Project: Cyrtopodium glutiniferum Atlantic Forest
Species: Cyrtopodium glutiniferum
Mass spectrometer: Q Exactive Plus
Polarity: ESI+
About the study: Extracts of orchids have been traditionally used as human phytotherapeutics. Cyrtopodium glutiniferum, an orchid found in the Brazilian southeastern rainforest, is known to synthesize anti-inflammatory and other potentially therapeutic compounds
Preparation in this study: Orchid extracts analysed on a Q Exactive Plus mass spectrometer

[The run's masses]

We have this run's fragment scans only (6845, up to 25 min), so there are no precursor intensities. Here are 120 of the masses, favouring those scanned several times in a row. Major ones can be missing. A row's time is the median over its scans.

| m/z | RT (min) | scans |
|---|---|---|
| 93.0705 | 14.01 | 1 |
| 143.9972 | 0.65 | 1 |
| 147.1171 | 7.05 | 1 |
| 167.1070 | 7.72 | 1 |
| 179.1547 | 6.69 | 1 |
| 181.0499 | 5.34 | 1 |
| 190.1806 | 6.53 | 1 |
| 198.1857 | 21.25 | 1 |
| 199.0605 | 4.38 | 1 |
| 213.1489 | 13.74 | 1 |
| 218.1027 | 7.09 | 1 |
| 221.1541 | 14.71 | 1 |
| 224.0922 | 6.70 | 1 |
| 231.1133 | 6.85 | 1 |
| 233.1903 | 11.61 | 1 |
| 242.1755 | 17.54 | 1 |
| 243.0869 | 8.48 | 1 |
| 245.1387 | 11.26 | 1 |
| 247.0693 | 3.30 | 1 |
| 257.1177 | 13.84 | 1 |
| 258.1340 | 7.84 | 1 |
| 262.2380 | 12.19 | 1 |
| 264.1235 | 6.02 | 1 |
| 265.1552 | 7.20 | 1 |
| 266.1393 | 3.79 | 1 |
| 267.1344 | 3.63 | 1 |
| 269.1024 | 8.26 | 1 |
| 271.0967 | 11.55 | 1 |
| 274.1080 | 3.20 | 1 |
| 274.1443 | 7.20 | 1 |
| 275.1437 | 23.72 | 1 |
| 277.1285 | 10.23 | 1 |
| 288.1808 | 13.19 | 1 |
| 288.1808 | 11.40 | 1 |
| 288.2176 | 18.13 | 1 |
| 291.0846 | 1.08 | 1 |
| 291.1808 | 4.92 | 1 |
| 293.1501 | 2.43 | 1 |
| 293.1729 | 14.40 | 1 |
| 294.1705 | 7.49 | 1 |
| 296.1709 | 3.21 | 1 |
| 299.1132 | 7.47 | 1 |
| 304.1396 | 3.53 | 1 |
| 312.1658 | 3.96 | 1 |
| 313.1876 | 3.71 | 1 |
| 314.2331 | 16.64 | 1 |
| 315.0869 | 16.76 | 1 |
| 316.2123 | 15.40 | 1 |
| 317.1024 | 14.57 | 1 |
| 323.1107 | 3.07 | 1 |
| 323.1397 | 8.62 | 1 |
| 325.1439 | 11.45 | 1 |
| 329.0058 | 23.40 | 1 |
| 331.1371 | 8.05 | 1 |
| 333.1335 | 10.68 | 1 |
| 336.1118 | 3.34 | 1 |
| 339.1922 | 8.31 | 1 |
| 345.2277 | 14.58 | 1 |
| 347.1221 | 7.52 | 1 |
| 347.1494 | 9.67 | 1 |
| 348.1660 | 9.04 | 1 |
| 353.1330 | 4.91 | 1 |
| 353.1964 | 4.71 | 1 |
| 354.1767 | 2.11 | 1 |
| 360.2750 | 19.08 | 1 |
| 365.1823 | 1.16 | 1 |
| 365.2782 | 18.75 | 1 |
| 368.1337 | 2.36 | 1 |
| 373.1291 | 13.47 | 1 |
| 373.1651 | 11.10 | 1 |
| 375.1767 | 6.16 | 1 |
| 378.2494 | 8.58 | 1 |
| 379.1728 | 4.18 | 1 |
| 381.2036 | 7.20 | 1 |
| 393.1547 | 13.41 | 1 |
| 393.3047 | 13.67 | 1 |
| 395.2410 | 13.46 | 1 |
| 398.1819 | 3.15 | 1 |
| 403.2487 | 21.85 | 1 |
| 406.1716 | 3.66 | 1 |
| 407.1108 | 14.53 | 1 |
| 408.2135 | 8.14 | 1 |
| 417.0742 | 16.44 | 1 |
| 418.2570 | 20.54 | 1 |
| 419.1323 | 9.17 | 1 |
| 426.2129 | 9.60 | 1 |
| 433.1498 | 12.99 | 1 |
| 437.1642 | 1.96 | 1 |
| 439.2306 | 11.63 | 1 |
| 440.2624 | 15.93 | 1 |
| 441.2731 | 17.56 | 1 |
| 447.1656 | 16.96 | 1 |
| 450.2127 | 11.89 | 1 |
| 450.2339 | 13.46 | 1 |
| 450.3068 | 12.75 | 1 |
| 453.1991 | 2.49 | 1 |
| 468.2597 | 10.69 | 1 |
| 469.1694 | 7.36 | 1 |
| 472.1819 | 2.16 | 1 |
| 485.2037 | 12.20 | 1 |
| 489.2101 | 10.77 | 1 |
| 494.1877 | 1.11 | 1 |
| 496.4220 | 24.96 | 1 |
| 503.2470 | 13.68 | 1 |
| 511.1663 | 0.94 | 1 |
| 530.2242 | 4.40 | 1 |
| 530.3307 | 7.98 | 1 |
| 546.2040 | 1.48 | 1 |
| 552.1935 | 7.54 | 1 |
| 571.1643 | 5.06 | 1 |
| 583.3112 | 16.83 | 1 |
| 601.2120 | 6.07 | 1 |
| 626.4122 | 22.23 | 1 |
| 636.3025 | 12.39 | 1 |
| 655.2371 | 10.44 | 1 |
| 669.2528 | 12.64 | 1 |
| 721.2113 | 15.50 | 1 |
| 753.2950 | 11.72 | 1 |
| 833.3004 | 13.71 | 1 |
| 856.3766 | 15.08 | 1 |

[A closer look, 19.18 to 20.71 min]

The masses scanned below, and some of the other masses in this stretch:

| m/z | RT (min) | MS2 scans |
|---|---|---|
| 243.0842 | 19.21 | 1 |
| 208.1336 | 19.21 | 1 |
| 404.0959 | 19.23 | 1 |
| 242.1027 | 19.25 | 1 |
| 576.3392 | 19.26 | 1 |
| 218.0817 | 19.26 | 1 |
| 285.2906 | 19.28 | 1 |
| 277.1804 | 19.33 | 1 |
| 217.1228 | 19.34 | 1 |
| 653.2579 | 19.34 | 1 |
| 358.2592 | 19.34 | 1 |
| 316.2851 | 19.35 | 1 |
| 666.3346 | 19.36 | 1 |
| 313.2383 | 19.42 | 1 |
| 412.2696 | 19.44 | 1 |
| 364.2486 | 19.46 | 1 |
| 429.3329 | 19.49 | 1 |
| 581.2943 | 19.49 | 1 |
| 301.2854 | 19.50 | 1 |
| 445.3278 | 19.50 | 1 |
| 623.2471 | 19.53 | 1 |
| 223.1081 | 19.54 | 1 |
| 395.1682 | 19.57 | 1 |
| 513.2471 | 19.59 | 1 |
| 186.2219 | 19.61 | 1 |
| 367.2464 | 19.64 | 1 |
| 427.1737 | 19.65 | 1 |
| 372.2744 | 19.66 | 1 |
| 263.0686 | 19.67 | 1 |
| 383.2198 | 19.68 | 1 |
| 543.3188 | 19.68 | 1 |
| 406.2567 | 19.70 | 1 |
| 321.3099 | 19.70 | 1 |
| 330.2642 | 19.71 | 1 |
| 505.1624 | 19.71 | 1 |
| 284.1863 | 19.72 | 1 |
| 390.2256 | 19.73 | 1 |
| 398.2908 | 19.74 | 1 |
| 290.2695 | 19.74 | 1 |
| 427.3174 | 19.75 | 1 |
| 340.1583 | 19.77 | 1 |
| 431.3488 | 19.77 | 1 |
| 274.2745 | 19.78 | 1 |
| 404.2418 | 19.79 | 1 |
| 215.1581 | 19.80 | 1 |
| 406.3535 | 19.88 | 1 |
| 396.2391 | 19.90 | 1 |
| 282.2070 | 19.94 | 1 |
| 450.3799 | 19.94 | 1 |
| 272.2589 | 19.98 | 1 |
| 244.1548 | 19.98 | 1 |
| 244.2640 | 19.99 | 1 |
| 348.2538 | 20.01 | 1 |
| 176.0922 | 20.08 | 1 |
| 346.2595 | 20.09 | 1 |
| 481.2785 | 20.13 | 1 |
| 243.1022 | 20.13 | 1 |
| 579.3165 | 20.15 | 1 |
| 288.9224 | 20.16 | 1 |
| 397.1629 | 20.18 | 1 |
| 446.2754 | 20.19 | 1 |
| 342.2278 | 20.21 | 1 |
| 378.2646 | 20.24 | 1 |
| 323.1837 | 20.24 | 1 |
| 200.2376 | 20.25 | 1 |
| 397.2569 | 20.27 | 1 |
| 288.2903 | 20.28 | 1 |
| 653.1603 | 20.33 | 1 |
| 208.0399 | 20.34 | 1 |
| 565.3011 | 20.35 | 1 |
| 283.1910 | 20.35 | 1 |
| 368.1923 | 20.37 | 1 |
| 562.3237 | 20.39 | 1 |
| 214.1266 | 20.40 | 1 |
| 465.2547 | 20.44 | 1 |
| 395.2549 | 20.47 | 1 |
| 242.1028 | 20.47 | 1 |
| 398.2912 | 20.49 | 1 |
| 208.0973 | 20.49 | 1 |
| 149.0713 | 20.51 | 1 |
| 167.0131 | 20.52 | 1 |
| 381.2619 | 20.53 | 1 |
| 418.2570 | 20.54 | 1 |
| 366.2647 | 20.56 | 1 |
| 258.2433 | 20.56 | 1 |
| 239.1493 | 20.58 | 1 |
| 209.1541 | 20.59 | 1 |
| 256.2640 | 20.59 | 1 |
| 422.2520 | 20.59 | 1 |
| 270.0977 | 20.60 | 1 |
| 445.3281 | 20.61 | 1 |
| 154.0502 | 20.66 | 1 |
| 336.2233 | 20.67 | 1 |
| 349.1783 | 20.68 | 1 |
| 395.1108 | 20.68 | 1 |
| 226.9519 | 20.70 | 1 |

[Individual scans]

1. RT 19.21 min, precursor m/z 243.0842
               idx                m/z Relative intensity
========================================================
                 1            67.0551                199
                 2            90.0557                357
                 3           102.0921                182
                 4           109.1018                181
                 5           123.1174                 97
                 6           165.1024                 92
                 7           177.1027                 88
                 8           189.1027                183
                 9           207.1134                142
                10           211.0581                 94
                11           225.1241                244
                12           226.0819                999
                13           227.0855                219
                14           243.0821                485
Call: Small ions: 90.0557 C3H8NO2+.

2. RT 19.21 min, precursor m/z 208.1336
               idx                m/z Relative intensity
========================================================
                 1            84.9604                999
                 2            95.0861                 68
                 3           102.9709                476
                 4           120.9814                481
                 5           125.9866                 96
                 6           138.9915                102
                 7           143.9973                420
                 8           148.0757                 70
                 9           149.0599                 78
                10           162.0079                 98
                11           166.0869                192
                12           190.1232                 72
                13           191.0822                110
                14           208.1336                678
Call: Ion formula probably C12H18NO2+. This spectrum alone may not be enough to confirm it. Much of the strong signal is not assigned to this ion.

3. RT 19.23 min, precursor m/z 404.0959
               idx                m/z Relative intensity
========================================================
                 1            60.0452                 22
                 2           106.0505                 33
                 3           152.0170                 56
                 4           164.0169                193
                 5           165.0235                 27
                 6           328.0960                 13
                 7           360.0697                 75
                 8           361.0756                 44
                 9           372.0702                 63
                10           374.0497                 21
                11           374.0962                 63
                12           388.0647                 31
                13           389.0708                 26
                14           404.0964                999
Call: Ion formula probably C23H18NO4S+. Estimated probability 0.56.
Peak formulas, by exact mass: 60.0452 = C2H6NO+; 106.0505 = C3H8NO3+; 152.0170 = C7H6NOS+; 164.0169 = C8H6NOS+; 360.0697 = C21H14NO3S+ (loss of C2H4O); 372.0702 = C22H14NO3S+ (loss of CH4O); 374.0497 = C21H12NO4S+ (loss of C2H6); 388.0647 = C22H14NO4S+ (loss of CH4); 404.0964 = precursor

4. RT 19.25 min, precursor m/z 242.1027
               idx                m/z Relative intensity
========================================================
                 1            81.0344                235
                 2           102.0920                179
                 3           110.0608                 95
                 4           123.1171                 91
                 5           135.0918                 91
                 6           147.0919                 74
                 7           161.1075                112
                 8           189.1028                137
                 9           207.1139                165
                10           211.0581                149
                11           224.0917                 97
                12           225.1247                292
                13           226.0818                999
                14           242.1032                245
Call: Small ions: 110.0608 C6H8NO+, 102.0920 C5H12NO+, 81.0344 C5H5O+.

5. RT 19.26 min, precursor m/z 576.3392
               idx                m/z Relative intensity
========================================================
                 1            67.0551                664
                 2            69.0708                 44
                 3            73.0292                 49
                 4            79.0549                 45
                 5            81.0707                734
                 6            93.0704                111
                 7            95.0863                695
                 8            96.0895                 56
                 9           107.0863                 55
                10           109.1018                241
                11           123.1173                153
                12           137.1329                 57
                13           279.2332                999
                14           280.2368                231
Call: Ion formula probably C28H50NO11+. This ion alone may not settle the call. Estimated probability 0.58.
Peak formulas, by exact mass: 67.0551 = C5H7+; 69.0708 = C5H9+; 73.0292 = C3H5O2+; 79.0549 = C6H7+; 81.0707 = C6H9+; 93.0704 = C7H9+; 95.0863 = C7H11+; 107.0863 = C8H11+; 109.1018 = C8H13+; 123.1173 = C9H15+; 137.1329 = C10H17+; 279.2332 = C18H31O2+

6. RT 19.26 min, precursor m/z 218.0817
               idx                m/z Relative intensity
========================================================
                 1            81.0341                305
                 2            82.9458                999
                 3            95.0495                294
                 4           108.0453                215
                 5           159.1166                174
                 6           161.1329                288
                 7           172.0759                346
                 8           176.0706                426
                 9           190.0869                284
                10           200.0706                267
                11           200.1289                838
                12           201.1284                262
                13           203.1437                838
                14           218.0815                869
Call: Ion formula probably C12H12NO3+. This spectrum alone may not be enough to confirm it.

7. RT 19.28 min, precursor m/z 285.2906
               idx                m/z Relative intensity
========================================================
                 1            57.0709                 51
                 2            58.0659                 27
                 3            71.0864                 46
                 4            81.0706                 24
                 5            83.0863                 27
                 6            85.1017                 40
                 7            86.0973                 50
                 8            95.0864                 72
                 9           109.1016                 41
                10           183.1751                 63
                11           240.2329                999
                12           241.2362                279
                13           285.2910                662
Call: Likely N-[3-(Dimethylamino)propyl]dodecanamide, CCCCCCCCCCCC(=O)NCCCN(C)C or a close isomer (C17H36N2O, [M+H]+). Estimated probability 0.89. Class: Fatty Acyls.
Peak formulas, by exact mass: 57.0709 = C4H9+; 71.0864 = C5H11+; 86.0973 = C5H12N+ (loss of C12H25NO); 95.0864 = C7H11+; 109.1016 = C8H13+; 183.1751 = C12H23O+ (loss of C5H14N2); 240.2329 = C15H30NO+ (loss of C2H7N); 285.2910 = precursor

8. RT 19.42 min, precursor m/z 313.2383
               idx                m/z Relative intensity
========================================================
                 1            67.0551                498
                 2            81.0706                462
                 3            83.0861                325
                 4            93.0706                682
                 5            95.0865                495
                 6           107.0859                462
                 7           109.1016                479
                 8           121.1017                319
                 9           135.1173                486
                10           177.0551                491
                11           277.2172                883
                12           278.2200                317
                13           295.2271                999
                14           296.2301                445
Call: Composition C18H33O4+; not identified further. Estimated probability 1.00.
Peak formulas, by exact mass: 67.0551 = C5H7+; 81.0706 = C6H9+; 83.0861 = C6H11+; 93.0706 = C7H9+; 95.0865 = C7H11+; 107.0859 = C8H11+; 109.1016 = C8H13+; 121.1017 = C9H13+ (loss of C9H20O4); 135.1173 = C10H15+ (loss of C8H18O4); 277.2172 = C18H29O2+ (loss of 2 H2O)

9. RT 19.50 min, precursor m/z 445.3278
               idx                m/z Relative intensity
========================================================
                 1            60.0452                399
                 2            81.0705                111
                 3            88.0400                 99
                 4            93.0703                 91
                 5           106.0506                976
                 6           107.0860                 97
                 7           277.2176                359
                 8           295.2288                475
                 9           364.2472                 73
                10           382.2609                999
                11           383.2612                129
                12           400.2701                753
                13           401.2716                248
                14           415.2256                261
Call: Ion formula probably C23H45N2O6+. Estimated probability 0.64.
Peak formulas, by exact mass: 60.0452 = C2H6NO+; 81.0705 = C6H9+; 88.0400 = C3H6NO2+; 93.0703 = C7H9+; 106.0506 = C3H8NO3+; 107.0860 = C8H11+; 295.2288 = C18H31O3+ (loss of C5H14N2O3); 382.2609 = C21H36NO5+

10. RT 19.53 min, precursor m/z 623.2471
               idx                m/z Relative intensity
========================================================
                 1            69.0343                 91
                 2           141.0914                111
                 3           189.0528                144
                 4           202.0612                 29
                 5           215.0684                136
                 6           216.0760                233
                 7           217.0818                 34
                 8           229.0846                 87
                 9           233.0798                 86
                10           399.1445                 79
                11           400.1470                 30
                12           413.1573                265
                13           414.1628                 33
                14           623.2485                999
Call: C32H40NaO11+; most likely C32H40O11 as [M+Na]+. No structure assigned. Estimated probability 0.99.
Peak formulas, by exact mass: 69.0343 = C4H5O+; 141.0914 = C8H13O2+; 189.0528 = C9H10NaO3+; 202.0612 = C10H11NaO3+•; 215.0684 = C11H12NaO3+; 216.0760 = C11H13NaO3+•; 229.0846 = C12H14NaO3+; 233.0798 = C11H14NaO4+; 399.1445 = C20H24NaO7+; 623.2485 = precursor

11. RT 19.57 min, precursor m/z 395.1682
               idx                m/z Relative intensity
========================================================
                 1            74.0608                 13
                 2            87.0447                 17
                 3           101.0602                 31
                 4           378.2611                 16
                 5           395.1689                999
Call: Ion formula probably C18H28NaO8+. Estimated probability 0.60.
Peak formulas, by exact mass: 87.0447 = C4H7O2+; 101.0602 = C5H9O2+; 395.1689 = precursor

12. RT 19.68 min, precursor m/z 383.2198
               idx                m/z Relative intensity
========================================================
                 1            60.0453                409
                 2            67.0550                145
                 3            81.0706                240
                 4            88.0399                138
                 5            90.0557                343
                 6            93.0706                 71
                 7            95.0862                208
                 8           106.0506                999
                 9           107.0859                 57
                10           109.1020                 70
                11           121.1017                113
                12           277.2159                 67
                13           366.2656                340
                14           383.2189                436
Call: Small ions: 121.1017 C9H13+, 109.1020 C8H13+, 107.0859 C8H11+, 106.0506 C3H8NO3+, 95.0862 C7H11+, 93.0706 C7H9+, 90.0557 C3H8NO2+, 88.0399 C3H6NO2+, 81.0706 C6H9+, 67.0550 C5H7+.

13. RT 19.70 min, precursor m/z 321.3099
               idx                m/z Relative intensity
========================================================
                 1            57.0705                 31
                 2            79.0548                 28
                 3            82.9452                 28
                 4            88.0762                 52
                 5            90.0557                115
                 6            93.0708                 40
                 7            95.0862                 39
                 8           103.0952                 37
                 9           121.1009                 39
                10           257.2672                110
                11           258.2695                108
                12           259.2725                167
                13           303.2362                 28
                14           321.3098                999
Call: Small ions: 95.0862 C7H11+, 93.0708 C7H9+, 90.0557 C3H8NO2+, 88.0762 C4H10NO+, 79.0548 C6H7+, 57.0705 C4H9+.

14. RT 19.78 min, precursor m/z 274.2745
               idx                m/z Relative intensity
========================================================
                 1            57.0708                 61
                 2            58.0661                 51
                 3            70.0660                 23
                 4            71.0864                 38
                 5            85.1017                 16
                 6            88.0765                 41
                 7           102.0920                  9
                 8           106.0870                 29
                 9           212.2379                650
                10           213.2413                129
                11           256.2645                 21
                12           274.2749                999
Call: Tentatively Lauryldiethanolamine, CCCCCCCCCCCCN(CCO)CCO or a related isomer (C16H35NO2, [M+H]+). Estimated probability 0.67. Class: Organonitrogen compounds.
Peak formulas, by exact mass: 57.0708 = C4H9+; 58.0661 = C3H8N+; 71.0864 = C5H11+; 88.0765 = C4H10NO+ (loss of C12H26O); 106.0870 = C4H12NO2+ (loss of C12H24); 212.2379 = C14H30N+ (loss of C2H6O2); 274.2749 = precursor

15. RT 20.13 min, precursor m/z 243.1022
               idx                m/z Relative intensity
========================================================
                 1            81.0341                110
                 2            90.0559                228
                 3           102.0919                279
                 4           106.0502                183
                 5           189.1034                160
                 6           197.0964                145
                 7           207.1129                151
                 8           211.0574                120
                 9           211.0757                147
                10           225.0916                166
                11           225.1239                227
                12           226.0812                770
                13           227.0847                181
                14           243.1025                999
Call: Losses from the precursor: H2O to 225.0916, CH4O to 211.0757, CH2O2 to 197.0964. Small ions: 106.0502 C3H8NO3+, 102.0919 C5H12NO+, 90.0559 C3H8NO2+, 81.0341 C5H5O+.

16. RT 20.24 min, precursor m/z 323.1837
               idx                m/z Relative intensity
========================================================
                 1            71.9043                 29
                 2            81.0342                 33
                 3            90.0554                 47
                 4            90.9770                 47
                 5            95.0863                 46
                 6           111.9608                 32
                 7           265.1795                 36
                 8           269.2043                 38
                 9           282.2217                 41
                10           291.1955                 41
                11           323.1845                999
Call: Ion formula probably C16H28NaO5+. This ion alone may not settle the call.

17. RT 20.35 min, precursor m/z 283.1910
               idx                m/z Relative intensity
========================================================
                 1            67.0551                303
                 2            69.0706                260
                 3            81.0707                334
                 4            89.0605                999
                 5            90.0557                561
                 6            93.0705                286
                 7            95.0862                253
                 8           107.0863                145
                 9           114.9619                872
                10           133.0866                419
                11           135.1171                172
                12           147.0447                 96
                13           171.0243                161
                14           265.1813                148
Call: C16H27O4+; most likely C16H26O4 as [M+H]+. No structure assigned. Estimated probability 0.86.
Peak formulas, by exact mass: 67.0551 = C5H7+; 69.0706 = C5H9+; 81.0707 = C6H9+; 93.0705 = C7H9+ (loss of C9H18O4); 95.0862 = C7H11+ (loss of C9H16O4); 107.0863 = C8H11+ (loss of C8H16O4); 135.1171 = C10H15+ (loss of C6H12O4); 147.0447 = C9H7O2+; 265.1813 = C16H25O3+ (loss of H2O)

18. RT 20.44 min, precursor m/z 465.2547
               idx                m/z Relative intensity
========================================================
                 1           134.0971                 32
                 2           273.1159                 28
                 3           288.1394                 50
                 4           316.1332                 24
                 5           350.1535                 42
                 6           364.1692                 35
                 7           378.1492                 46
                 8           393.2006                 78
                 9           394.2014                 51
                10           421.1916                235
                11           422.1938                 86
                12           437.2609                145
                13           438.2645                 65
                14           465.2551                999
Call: Losses from the precursor: CO to 437.2609. Small ions: 134.0971 C9H12N+.

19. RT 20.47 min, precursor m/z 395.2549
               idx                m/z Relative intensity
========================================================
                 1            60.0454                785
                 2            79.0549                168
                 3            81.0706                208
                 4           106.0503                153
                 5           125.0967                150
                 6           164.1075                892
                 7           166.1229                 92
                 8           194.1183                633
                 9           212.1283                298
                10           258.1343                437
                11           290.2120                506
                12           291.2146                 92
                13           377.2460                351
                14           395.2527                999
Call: Losses from the precursor: H2O to 377.2460. Small ions: 164.1075 C10H14NO+, 125.0967 C8H13O+, 106.0503 C3H8NO3+, 81.0706 C6H9+, 79.0549 C6H7+.

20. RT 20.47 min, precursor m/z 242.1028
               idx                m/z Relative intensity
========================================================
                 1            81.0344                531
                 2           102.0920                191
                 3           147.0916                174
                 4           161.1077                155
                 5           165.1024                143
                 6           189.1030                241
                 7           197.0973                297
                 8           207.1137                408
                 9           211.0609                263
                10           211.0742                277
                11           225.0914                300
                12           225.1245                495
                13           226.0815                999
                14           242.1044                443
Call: Losses from the precursor: CH5N to 211.0609. Small ions: 102.0920 C5H12NO+, 81.0344 C5H5O+.

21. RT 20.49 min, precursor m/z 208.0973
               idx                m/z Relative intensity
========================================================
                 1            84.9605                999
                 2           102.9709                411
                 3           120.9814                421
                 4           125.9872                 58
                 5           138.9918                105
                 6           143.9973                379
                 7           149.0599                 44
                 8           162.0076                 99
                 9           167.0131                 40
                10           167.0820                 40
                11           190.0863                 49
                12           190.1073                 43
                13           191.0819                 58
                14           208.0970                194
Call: Ion formula probably C11H14NO3+. This spectrum alone may not be enough to confirm it. Much of the strong signal is not assigned to this ion.

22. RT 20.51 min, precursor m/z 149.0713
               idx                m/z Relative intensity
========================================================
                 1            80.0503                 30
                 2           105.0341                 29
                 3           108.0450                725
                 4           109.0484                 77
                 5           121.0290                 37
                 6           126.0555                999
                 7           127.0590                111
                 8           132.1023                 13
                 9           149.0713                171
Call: Ion formula probably C8H9N2O+. Much of the strong signal is not assigned to this ion.

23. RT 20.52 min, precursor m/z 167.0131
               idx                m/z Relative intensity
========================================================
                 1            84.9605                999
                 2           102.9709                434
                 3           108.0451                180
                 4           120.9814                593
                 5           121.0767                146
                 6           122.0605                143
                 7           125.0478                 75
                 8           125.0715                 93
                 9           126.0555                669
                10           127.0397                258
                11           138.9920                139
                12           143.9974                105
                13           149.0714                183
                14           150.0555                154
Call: Reads as calcium adduct ion (CaC5H7N2O2+). Estimated probability 0.65.

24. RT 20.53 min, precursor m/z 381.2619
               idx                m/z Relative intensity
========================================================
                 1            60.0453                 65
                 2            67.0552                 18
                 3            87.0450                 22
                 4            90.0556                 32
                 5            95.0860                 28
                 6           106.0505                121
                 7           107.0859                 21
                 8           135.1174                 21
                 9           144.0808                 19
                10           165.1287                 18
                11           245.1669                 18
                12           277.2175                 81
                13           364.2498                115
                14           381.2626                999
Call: Small ions: 165.1287 C11H17O+, 135.1174 C10H15+, 107.0859 C8H11+, 106.0505 C3H8NO3+, 95.0860 C7H11+, 90.0556 C3H8NO2+, 87.0450 C4H7O2+.

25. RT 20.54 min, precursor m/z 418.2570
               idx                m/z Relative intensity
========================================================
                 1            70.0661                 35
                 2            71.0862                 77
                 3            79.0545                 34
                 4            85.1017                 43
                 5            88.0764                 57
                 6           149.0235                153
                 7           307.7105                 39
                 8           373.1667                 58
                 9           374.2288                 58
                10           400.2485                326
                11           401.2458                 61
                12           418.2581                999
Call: C22H37NNaO5+; most likely C22H37NO5 as [M+Na]+. No structure assigned. Estimated probability 0.78.
Peak formulas, by exact mass: 70.0661 = C4H8N+; 71.0862 = C5H11+; 79.0545 = C6H7+; 85.1017 = C6H13+; 88.0764 = C4H10NO+; 149.0235 = C8H5O3+; 400.2485 = C22H35NNaO4+ (loss of H2O); 418.2581 = precursor

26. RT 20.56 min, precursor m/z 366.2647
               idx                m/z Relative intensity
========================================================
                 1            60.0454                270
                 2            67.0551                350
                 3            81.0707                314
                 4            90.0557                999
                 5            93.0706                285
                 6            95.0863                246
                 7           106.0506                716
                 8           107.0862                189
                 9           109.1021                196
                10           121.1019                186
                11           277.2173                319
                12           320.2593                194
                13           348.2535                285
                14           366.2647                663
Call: C21H36NO4+; most likely C21H35NO4 as [M+H]+. No structure assigned. Estimated probability 0.90. Class: Carboxylic acids and derivatives.
Peak formulas, by exact mass: 60.0454 = C2H6NO+; 67.0551 = C5H7+; 81.0707 = C6H9+; 90.0557 = C3H8NO2+; 93.0706 = C7H9+; 95.0863 = C7H11+; 106.0506 = C3H8NO3+; 107.0862 = C8H11+; 109.1021 = C8H13+; 121.1019 = C9H13+; 277.2173 = C18H29O2+ (loss of C3H7NO2); 320.2593 = C20H34NO2+ (loss of CH2O2); 366.2647 = precursor

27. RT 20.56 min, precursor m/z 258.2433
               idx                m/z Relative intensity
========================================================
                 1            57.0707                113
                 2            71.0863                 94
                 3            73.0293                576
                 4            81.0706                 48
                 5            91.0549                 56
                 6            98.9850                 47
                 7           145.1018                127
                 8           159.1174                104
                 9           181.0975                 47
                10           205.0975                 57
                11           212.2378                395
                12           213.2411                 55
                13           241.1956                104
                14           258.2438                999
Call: C15H32NO2+; most likely C15H31NO2 as [M+H]+. No structure assigned. Estimated probability 0.77.
Peak formulas, by exact mass: 57.0707 = C4H9+; 71.0863 = C5H11+ (loss of C10H21NO2); 73.0293 = C3H5O2+ (loss of C12H27N); 81.0706 = C6H9+; 91.0549 = C7H7+; 212.2378 = C14H30N+ (loss of CH2O2); 258.2438 = precursor

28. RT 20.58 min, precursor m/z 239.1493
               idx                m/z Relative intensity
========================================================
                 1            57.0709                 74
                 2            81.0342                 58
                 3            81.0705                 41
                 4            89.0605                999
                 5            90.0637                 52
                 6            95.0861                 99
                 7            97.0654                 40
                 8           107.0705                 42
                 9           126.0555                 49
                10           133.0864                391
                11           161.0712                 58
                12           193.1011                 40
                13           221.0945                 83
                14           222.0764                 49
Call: [M+H]+ of C10H22O6, probably pentaethylene glycol, OCCOCCOCCOCCOCCO. Estimated probability 0.75.
Ranked candidates for C10H22O6 [M+H]+: pentaethylene glycol, OCCOCCOCCOCCOCCO (0.75); not listed (0.25)
Peak formulas, by exact mass: 57.0709 = C4H9+ (loss of C6H14O6); 81.0342 = C5H5O+; 81.0705 = C6H9+; 89.0605 = C4H9O2+ (piece *CCOCCO); 95.0861 = C7H11+; 97.0654 = C6H9O+; 107.0705 = C4H11O3+ (piece *OCCOCCO); 133.0864 = C6H13O3+ (piece *CCOCCOCCO)

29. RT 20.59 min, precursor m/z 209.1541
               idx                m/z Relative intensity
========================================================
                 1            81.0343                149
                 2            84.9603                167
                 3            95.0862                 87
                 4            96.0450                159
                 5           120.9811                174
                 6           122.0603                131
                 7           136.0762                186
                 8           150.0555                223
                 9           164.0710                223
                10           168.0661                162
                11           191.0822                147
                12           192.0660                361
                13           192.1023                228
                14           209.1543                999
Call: Ion formula probably C13H21O2+. Much of the strong signal is not assigned to this ion.

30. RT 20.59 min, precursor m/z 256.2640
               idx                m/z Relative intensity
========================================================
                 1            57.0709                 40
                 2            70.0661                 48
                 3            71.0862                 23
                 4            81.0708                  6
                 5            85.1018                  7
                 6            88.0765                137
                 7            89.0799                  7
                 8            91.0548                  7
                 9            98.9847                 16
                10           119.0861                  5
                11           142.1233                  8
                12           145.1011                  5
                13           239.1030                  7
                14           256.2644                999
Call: C16H34NO+; most likely C16H33NO as [M+H]+. No structure assigned. Estimated probability 0.80. Class: Organonitrogen compounds.
Ranked candidates: 4-Dodecylmorpholine, CCCCCCCCCCCCN1CCOCC1 as [M+H]+ (0.37); Lauryldiethanolamine, CCCCCCCCCCCCN(CCO)CCO as [M+H-H2O]+ (0.13); not listed (0.50)
Peak formulas, by exact mass: 57.0709 = C4H9+ (loss of C12H25NO); 70.0661 = C4H8N+ (loss of C12H26O); 71.0862 = C5H11+ (loss of C11H23NO); 81.0708 = C6H9+; 85.1018 = C6H13+ (loss of C10H21NO); 88.0765 = C4H10NO+ (loss of C12H24); 142.1233 = C8H16NO+ (loss of C8H18); 256.2644 = precursor

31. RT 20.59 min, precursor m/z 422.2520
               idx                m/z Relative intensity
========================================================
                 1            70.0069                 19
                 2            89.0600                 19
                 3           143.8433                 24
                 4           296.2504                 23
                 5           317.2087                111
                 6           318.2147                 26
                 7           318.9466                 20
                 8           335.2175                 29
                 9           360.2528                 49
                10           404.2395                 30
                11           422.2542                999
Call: Ion formula probably C19H32N7O4+. This scan alone may not settle the call.

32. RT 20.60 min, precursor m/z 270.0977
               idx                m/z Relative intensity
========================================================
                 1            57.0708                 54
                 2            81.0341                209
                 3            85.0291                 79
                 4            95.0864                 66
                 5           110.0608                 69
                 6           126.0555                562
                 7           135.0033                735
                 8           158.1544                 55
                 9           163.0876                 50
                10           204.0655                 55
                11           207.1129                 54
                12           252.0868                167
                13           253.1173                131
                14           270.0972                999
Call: Ion formula probably C12H16NO6+. This spectrum alone may not be enough to confirm it.

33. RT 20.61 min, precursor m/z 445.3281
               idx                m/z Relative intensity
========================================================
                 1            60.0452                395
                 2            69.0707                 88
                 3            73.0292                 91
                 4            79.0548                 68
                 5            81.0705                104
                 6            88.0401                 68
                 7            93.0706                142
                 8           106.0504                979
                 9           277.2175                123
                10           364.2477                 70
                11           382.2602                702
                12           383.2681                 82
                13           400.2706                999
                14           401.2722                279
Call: Ion formula probably C23H45N2O6+. Estimated probability 0.64.
Peak formulas, by exact mass: 60.0452 = C2H6NO+; 69.0707 = C5H9+; 73.0292 = C3H5O2+; 79.0548 = C6H7+; 81.0705 = C6H9+; 88.0401 = C3H6NO2+; 93.0706 = C7H9+; 106.0504 = C3H8NO3+; 382.2602 = C21H36NO5+; 400.2706 = C21H38NO6+ (loss of C2H7N)

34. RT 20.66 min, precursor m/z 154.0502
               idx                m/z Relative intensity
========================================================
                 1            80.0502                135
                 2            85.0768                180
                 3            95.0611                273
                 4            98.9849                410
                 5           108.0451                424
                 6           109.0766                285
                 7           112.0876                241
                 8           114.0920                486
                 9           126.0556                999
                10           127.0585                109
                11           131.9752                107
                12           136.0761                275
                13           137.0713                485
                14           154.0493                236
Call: C7H8NO3+; most likely C7H7NO3 as [M+H]+. No structure assigned. Much of the strong signal is not assigned to this ion.

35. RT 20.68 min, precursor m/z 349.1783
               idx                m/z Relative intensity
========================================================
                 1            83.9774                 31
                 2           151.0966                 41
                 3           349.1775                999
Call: C18H30KO4+; most likely C18H30O4 as [M+K]+. No structure assigned. This ion alone may not settle the call. Estimated probability 0.72.
Peak formulas, by exact mass: 151.0966 = C6H15O4+ (loss of C12H15K); 349.1775 = precursor

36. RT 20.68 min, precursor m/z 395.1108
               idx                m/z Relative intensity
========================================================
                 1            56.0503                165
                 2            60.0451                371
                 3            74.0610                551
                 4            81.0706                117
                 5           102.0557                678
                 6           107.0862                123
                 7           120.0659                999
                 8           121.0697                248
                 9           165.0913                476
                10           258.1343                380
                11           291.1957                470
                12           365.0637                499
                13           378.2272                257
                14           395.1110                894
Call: Composition C20H20NaO7+; not identified further. This scan alone may not settle the call. Much of the strong signal is not assigned to this ion.

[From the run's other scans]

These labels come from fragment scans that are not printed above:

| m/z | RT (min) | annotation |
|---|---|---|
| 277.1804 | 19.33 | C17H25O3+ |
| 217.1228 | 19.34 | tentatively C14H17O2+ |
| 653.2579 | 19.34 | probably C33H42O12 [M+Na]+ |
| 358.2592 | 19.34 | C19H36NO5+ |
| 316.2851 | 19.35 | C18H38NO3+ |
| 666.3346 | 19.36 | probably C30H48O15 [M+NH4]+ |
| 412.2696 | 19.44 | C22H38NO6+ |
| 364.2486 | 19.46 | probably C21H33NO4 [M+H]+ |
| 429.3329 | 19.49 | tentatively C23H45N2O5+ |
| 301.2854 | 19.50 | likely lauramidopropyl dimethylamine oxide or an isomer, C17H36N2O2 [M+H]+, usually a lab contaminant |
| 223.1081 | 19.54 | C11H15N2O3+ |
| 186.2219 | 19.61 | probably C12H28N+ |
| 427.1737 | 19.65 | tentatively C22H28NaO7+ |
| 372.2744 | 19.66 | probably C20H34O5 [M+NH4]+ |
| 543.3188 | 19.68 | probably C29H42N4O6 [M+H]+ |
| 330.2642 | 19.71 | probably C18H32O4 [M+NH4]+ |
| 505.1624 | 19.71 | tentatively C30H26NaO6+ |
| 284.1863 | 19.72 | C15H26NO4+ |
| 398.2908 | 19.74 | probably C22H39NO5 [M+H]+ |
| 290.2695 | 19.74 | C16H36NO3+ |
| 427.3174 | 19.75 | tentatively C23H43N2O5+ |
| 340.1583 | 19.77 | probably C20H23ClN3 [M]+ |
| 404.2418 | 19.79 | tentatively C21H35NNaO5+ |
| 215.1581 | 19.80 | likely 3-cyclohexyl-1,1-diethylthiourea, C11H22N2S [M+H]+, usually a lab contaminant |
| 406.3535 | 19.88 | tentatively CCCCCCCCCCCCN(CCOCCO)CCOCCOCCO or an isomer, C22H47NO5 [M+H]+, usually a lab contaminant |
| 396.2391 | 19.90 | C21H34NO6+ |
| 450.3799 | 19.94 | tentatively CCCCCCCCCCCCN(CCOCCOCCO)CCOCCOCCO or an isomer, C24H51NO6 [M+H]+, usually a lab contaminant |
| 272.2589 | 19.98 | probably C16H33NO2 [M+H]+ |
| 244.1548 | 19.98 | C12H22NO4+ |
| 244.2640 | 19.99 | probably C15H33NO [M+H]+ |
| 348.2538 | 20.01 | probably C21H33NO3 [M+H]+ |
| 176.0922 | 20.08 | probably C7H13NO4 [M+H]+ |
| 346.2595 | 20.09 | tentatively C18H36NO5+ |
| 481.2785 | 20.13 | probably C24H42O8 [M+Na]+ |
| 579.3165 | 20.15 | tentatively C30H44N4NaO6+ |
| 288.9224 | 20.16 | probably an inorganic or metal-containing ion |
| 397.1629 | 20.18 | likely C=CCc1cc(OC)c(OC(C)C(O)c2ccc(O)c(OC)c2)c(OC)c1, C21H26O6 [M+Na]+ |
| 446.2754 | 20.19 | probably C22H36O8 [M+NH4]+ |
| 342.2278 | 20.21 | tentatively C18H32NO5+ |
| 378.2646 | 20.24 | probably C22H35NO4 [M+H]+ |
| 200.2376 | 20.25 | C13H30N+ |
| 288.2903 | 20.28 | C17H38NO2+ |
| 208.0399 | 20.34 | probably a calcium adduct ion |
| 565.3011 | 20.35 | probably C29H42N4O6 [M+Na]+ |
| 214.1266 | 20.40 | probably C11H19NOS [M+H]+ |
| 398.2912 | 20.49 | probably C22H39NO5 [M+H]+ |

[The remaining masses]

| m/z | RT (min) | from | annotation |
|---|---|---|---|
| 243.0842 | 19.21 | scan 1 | not assigned |
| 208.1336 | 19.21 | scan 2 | tentatively C12H18NO2+ (the spectrum may be mixed) |
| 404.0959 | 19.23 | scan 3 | tentatively C23H18NO4S+ |
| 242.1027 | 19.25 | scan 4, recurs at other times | not assigned (perhaps background, or a peak's tail) |
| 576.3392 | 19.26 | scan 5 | tentatively C28H50NO11+ |
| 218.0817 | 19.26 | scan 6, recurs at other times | tentatively C12H12NO3+ (perhaps background, or a peak's tail) |
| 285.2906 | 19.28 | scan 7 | likely N-[3-(Dimethylamino)propyl]dodecanamide or an isomer, C17H36N2O [M+H]+, usually a lab contaminant |
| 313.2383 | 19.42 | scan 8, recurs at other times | C18H33O4+ (perhaps background, or a peak's tail) |
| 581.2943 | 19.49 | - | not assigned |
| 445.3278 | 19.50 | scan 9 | tentatively C23H45N2O6+ |
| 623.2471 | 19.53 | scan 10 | probably C32H40O11 [M+Na]+ |
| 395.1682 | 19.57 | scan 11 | tentatively C18H28NaO8+ |
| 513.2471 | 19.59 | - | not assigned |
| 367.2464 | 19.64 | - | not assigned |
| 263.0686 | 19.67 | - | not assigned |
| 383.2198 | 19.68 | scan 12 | not assigned |
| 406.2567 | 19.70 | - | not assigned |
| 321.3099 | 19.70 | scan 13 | not assigned |
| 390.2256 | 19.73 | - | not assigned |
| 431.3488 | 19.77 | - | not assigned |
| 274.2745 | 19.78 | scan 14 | tentatively Lauryldiethanolamine or an isomer, C16H35NO2 [M+H]+, usually a lab contaminant |
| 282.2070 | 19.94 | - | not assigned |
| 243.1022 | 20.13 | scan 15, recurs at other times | not assigned (perhaps background, or a peak's tail) |
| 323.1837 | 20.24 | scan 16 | tentatively C16H28NaO5+ |
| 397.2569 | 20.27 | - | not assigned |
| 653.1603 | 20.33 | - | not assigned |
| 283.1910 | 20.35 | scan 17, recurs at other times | probably C16H26O4 [M+H]+ (perhaps background, or a peak's tail) |
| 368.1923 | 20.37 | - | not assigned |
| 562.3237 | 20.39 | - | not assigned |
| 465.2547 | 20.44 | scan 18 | not assigned |
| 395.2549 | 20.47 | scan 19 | not assigned |
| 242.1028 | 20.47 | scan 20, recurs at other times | not assigned (perhaps background, or a peak's tail) |
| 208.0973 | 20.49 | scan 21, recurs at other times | tentatively C11H14NO3+ (the spectrum may be mixed) (perhaps background, or a peak's tail) |
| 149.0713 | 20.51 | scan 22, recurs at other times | tentatively C8H9N2O+ (the spectrum may be mixed) (perhaps background, or a peak's tail) |
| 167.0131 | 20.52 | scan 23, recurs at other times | probably a calcium adduct ion (perhaps background, or a peak's tail) |
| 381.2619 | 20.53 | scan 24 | not assigned |
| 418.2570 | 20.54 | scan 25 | probably C22H37NO5 [M+Na]+ |
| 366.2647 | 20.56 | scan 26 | probably C21H35NO4 [M+H]+ |
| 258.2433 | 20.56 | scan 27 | probably C15H31NO2 [M+H]+ |
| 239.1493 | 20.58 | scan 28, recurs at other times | likely pentaethylene glycol, C10H22O6 [M+H]+, usually a lab contaminant (perhaps background, or a peak's tail) |
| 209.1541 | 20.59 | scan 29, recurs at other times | tentatively C13H21O2+ (the spectrum may be mixed) (perhaps background, or a peak's tail) |
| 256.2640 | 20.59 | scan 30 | probably C16H33NO [M+H]+ |
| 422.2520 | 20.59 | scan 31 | tentatively C19H32N7O4+ |
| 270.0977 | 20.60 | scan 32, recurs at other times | tentatively C12H16NO6+ (perhaps background, or a peak's tail) |
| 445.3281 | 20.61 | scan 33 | tentatively C23H45N2O6+ |
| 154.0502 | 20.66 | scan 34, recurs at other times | probably C7H7NO3 [M+H]+ (the spectrum may be mixed) (perhaps background, or a peak's tail) |
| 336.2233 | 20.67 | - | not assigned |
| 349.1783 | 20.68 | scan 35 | probably C18H30O4 [M+K]+ |
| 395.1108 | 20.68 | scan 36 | probably C20H20NaO7+ (the spectrum may be mixed) |
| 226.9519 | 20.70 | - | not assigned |